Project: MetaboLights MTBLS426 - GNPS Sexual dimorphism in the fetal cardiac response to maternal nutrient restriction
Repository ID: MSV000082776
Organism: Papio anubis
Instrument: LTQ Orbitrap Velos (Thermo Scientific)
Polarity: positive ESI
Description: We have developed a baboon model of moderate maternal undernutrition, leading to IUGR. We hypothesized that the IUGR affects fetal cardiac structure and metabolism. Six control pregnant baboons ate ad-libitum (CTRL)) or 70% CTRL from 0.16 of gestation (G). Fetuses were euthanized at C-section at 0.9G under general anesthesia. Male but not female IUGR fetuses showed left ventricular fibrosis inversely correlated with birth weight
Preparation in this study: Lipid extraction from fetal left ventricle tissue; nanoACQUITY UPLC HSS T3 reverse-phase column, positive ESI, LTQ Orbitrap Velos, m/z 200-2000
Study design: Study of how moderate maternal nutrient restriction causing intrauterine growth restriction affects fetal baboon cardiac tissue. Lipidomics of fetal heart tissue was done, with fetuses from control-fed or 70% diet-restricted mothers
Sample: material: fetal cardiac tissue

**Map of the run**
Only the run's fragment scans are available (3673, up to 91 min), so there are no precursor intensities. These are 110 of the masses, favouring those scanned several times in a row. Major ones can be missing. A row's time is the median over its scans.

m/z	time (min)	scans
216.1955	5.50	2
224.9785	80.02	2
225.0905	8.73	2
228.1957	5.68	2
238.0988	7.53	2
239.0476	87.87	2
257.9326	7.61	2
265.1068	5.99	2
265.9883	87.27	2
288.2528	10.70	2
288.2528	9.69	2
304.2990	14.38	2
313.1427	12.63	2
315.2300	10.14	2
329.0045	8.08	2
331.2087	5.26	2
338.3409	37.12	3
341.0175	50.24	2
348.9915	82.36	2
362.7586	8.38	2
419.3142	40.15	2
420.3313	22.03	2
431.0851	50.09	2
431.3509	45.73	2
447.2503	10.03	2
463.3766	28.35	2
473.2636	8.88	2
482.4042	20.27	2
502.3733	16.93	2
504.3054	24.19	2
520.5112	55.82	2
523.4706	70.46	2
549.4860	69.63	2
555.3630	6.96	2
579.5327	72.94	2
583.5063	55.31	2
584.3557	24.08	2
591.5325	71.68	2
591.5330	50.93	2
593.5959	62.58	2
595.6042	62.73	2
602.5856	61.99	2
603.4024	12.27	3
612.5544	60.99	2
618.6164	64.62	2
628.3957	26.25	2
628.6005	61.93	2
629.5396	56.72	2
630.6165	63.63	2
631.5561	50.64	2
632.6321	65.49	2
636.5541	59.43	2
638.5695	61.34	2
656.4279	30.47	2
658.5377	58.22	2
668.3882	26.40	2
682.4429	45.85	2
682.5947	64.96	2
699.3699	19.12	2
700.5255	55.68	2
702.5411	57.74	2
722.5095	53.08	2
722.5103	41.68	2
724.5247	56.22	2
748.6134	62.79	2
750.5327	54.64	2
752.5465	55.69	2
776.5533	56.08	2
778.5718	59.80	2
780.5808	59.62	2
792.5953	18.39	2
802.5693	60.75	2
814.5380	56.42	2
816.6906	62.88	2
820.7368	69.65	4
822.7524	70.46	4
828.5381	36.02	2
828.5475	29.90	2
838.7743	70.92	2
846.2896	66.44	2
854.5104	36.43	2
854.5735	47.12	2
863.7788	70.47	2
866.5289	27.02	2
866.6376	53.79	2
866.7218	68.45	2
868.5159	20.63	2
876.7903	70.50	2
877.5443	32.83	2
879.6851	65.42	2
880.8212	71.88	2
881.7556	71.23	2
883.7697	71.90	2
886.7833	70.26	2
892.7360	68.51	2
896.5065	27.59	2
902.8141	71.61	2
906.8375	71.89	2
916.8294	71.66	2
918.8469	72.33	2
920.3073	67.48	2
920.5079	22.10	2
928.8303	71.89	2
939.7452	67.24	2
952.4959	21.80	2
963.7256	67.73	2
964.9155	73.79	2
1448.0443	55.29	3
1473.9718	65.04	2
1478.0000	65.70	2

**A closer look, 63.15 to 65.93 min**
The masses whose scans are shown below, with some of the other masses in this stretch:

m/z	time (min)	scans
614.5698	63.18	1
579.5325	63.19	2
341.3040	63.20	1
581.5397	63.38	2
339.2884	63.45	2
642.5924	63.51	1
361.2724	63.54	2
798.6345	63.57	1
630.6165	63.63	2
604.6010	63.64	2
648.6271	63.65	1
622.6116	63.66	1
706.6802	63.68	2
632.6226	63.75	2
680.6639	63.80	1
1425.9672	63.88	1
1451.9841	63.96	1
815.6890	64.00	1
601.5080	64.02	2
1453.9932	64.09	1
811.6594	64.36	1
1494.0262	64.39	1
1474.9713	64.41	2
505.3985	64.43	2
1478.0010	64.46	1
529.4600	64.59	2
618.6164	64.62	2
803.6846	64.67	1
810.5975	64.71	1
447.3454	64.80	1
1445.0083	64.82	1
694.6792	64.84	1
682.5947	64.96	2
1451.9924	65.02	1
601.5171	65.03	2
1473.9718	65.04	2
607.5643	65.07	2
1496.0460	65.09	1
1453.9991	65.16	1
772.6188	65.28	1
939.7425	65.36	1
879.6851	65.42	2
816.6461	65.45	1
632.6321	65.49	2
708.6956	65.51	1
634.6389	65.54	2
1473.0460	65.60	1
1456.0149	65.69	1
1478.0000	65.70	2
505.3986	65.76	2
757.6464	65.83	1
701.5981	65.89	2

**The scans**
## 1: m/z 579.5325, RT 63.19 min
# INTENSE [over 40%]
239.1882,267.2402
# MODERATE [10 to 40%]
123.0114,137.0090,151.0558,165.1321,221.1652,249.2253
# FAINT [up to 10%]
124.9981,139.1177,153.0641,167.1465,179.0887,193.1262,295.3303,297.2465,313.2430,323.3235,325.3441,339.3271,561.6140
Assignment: Ion formula C37H71O4+; adduct and structure open. A better scan would help confirm this. Much of the strong signal is not assigned to this ion.

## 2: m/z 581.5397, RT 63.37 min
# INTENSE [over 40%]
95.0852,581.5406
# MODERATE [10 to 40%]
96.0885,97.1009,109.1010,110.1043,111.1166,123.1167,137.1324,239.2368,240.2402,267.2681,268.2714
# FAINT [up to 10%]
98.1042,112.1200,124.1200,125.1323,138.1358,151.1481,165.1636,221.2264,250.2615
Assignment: Ion formula probably C37H71O4+. The selected precursor is its M+2 isotope peak.

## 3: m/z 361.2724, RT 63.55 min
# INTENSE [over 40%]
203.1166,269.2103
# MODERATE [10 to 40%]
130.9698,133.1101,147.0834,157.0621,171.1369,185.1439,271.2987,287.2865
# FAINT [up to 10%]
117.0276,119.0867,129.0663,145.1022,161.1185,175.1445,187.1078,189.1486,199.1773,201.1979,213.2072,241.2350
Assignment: Ion formula probably C23H37O3+. Much of the strong signal is not assigned to this ion.

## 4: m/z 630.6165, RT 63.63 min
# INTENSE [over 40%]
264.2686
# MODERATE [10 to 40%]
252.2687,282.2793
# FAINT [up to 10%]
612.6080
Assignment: A weak lead: Cer 42:2;O2, C42H81NO3, [M+H-H2O]+.
Peak formulas, by exact mass:
- m/z 252.2687 C17H34N+
- m/z 264.2686 C18H34N+
- m/z 282.2793 C18H36NO+

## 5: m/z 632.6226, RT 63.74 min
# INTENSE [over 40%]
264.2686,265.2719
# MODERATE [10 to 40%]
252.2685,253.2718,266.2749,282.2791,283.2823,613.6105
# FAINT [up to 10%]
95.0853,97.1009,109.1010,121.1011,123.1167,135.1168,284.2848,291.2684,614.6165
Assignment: Low-mass fragments fit 109.1010 C8H13+, 95.0853 C7H11+.

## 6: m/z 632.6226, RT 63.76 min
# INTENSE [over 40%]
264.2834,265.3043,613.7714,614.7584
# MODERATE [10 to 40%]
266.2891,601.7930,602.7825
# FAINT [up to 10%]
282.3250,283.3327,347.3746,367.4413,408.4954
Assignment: Ion formula probably C42H80NO2+. The selected precursor is its M+2 isotope peak.

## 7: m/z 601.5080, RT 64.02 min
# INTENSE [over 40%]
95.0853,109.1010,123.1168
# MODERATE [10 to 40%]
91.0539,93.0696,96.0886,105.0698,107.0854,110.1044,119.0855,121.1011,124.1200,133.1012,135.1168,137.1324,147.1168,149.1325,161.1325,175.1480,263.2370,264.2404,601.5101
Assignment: Low-mass fragments fit 161.1325 C12H17+, 149.1325 C11H17+, 147.1168 C11H15+, 137.1324 C10H17+, 135.1168 C10H15+, 133.1012 C10H13+, 123.1168 C9H15+, 121.1011 C9H13+, 119.0855 C9H11+, 109.1010 C8H13+, 107.0854 C8H11+, 105.0698 C8H9+, 95.0853 C7H11+, 93.0696 C7H9+, 91.0539 C7H7+. Often a marker: 91.0539 (benzyl or tropylium); isomers are possible. Candidate ion formulas, none certain: C41H65N2O+ 0.39.

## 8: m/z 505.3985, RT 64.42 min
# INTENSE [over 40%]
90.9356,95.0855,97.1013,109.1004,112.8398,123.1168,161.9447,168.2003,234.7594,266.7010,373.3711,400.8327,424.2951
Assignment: Ion formula probably C30H53N2O4+.
Peak formulas, by exact mass:
- m/z 95.0855 C7H11+
- m/z 97.1013 C7H13+
- m/z 109.1004 C8H13+
- m/z 123.1168 C9H15+
- m/z 373.3711 C26H47N+•
Chance of each structure for C30H52N2O4 [M+H]+:
- bis(3-cyclohexyl-3-pentylazetidin-1-yl), CCCCCC1(C2CCCCC2)CN(OC(=O)C(=O)ON2CC(CCCCC)(C3CCCCC3)C2)C1 (10%)
- something else (90%)

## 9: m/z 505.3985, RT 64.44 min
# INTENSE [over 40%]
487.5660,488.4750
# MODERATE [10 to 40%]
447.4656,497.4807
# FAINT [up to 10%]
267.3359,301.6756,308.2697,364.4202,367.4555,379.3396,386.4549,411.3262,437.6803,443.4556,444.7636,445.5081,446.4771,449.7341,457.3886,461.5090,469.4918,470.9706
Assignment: Ion formula probably C30H53N2O4+. A better scan would help confirm this. Much of the strong signal is not assigned to this ion.

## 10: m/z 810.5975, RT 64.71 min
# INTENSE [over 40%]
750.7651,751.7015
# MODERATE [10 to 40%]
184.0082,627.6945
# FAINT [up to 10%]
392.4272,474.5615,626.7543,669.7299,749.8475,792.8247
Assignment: Ion formula probably C46H85NO8P+. Much of the strong signal is not assigned to this ion.

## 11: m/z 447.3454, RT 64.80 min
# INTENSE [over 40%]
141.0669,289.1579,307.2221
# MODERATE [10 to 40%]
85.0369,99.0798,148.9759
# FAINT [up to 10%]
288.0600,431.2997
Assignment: Ion C28H47O4+, likely [M+H]+ of C28H46O4; structure open. Much of the strong signal is not assigned to this ion.

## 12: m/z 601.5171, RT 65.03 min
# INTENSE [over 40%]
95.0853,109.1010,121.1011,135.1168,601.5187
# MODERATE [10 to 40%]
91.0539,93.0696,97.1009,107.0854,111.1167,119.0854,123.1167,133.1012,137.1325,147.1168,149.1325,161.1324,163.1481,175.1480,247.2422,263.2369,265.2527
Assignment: Ion C39H69O4+, likely [M+H-H2O]+ of C39H70O5; structure open.
Peak formulas, by exact mass:
- m/z 91.0539 C7H7+
- m/z 93.0696 C7H9+
- m/z 95.0853 C7H11+
- m/z 97.1009 C7H13+
- m/z 107.0854 C8H11+
- m/z 109.1010 C8H13+
- m/z 111.1167 C8H15+
- m/z 119.0854 C9H11+
- m/z 121.1011 C9H13+
- m/z 123.1167 C9H15+
- m/z 133.1012 C10H13+
- m/z 135.1168 C10H15+
- m/z 137.1325 C10H17+
- m/z 147.1168 C11H15+
- m/z 149.1325 C11H17+
- m/z 161.1324 C12H17+
- m/z 163.1481 C12H19+
- m/z 175.1480 C13H19+
- m/z 247.2422 C18H31+
- m/z 263.2369 C18H31O+
- m/z 265.2527 C18H33O+
- m/z 601.5187 C39H69O4+ precursor

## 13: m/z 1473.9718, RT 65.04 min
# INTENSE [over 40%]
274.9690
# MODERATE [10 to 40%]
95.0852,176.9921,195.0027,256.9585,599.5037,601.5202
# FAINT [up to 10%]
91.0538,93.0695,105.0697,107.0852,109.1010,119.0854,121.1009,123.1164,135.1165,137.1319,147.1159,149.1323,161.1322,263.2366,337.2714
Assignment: A weak lead: CL 72:7, C81H144O17P2, [M+Na]+. A better scan would help confirm this.
Peak formulas, by exact mass:
- m/z 93.0695 C7H9+
- m/z 95.0852 C7H11+
- m/z 107.0852 C8H11+
- m/z 109.1010 C8H13+
- m/z 121.1009 C9H13+
- m/z 123.1164 C9H15+
- m/z 135.1165 C10H15+
- m/z 176.9921 C3H7NaO5P+
- m/z 195.0027 C3H9NaO6P+
- m/z 256.9585 C3H8NaO8P2+
- m/z 263.2366 C18H31O+
- m/z 274.9690 C3H10NaO9P2+

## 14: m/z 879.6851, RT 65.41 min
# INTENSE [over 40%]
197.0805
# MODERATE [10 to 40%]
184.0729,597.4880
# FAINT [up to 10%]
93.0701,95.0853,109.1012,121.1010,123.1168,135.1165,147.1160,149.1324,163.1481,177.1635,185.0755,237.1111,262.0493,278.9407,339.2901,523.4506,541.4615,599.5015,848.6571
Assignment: Low-mass fragments fit 135.1165 C10H15+, 121.1010 C9H13+, 109.1012 C8H13+, 95.0853 C7H11+.

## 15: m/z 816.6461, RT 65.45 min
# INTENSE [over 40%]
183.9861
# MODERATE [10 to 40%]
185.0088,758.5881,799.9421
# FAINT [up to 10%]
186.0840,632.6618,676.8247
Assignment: Ion formula probably C46H91NO8P+.

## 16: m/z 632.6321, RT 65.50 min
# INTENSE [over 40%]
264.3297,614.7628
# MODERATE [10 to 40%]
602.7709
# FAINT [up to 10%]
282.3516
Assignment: Likely inorganic or metal-containing ion.

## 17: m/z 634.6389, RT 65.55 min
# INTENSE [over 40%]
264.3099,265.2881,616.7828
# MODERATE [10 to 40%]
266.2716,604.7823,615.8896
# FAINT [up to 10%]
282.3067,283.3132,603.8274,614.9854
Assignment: Ion formula probably C42H82NO2+. The selected precursor is its M+2 isotope peak.

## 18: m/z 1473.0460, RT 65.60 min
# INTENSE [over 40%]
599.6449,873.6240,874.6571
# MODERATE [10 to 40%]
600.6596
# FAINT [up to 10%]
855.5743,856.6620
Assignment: Ion formula probably C81H152NO17P2+. This ion alone may not settle the call. Much of the strong signal is not assigned to this ion.

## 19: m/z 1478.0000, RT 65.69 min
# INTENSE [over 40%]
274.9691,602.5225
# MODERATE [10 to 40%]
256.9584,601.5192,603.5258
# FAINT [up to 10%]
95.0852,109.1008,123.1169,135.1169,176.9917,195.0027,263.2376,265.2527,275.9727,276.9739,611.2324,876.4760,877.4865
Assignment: A weak lead: CL 72:5, C81H148O17P2, [M+Na]+. Much of the strong signal is not assigned to this ion.

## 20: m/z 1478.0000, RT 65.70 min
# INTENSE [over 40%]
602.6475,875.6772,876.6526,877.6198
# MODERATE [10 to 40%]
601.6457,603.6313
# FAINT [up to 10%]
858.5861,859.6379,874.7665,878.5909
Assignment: Ion formula probably C81H148NaO17P2+. A better scan would help confirm this. Much of the strong signal is not assigned to this ion.

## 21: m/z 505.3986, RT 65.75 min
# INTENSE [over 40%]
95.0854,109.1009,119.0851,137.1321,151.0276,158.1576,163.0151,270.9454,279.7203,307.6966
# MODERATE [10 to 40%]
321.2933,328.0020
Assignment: Ion formula probably C30H53N2O4+.

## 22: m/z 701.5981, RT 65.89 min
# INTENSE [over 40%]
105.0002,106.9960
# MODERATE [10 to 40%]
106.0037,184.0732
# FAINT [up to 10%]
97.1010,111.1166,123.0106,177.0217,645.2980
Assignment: Low-mass fragments fit 111.1166 C8H15+, 97.1010 C7H13+.

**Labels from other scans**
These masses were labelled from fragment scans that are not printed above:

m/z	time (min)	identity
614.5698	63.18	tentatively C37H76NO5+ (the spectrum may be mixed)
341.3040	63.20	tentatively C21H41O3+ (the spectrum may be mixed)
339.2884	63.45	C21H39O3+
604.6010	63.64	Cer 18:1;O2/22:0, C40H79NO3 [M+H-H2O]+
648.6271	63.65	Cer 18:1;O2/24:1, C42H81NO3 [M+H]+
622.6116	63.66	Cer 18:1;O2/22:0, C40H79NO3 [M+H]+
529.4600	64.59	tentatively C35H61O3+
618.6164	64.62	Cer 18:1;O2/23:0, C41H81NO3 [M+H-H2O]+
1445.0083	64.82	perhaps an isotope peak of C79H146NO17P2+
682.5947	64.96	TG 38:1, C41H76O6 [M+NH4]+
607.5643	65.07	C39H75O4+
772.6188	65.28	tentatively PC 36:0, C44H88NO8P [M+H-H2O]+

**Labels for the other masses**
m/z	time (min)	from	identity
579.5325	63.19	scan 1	probably C37H71O4+ (the spectrum may be mixed)
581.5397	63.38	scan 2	perhaps an isotope peak of C37H71O4+
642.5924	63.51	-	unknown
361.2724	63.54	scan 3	tentatively C23H37O3+ (the spectrum may be mixed)
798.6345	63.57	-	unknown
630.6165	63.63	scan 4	tentatively Cer 42:2;O2, C42H81NO3 [M+H-H2O]+
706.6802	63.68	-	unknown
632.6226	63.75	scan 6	perhaps an isotope peak of C42H80NO2+
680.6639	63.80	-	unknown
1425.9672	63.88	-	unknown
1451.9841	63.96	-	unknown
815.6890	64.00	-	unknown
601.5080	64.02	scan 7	unknown
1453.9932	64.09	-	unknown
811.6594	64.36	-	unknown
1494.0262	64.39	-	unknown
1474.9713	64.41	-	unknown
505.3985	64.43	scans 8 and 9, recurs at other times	tentatively C30H53N2O4+ (perhaps background, or a peak's tail)
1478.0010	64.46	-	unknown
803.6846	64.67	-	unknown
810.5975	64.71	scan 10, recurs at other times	tentatively C46H85NO8P+ (the spectrum may be mixed) (perhaps background, or a peak's tail)
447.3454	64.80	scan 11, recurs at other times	probably C28H46O4 [M+H]+ (the spectrum may be mixed) (perhaps background, or a peak's tail)
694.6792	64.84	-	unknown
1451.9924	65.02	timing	probably [M+H]+ of the molecule that gives 1473.9718 (tentatively CL 72:7)
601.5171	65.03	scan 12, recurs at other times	probably C39H70O5 [M+H-H2O]+ (perhaps background, or a peak's tail)
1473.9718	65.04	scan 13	tentatively CL 72:7, C81H144O17P2 [M+Na]+
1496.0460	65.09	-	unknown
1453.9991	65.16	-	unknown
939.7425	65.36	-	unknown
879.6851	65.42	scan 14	unknown
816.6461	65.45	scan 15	tentatively C46H91NO8P+
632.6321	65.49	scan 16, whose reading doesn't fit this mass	unknown
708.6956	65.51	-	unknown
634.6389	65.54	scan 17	perhaps an isotope peak of C42H82NO2+
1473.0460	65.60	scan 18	tentatively C81H152NO17P2+ (the spectrum may be mixed)
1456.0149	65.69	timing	probably [M+H]+ of the molecule that gives 1478.0000 (tentatively CL 72:5)
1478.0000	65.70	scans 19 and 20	tentatively CL 72:5, C81H148O17P2 [M+Na]+ (the spectrum may be mixed)
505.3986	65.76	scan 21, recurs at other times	tentatively C30H53N2O4+ (perhaps background, or a peak's tail)
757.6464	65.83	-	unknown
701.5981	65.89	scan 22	unknown

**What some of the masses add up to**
- At 65.04 min, 2 masses probably come from one molecule, tentatively CL 72:7 (C81H144O17P2): 1473.9718 [M+Na]+ and 1451.9924 [M+H]+.
- At 65.70 min, 2 masses probably come from one molecule, tentatively CL 72:5 (C81H148O17P2): 1478.0000 [M+Na]+ and 1456.0149 [M+H]+.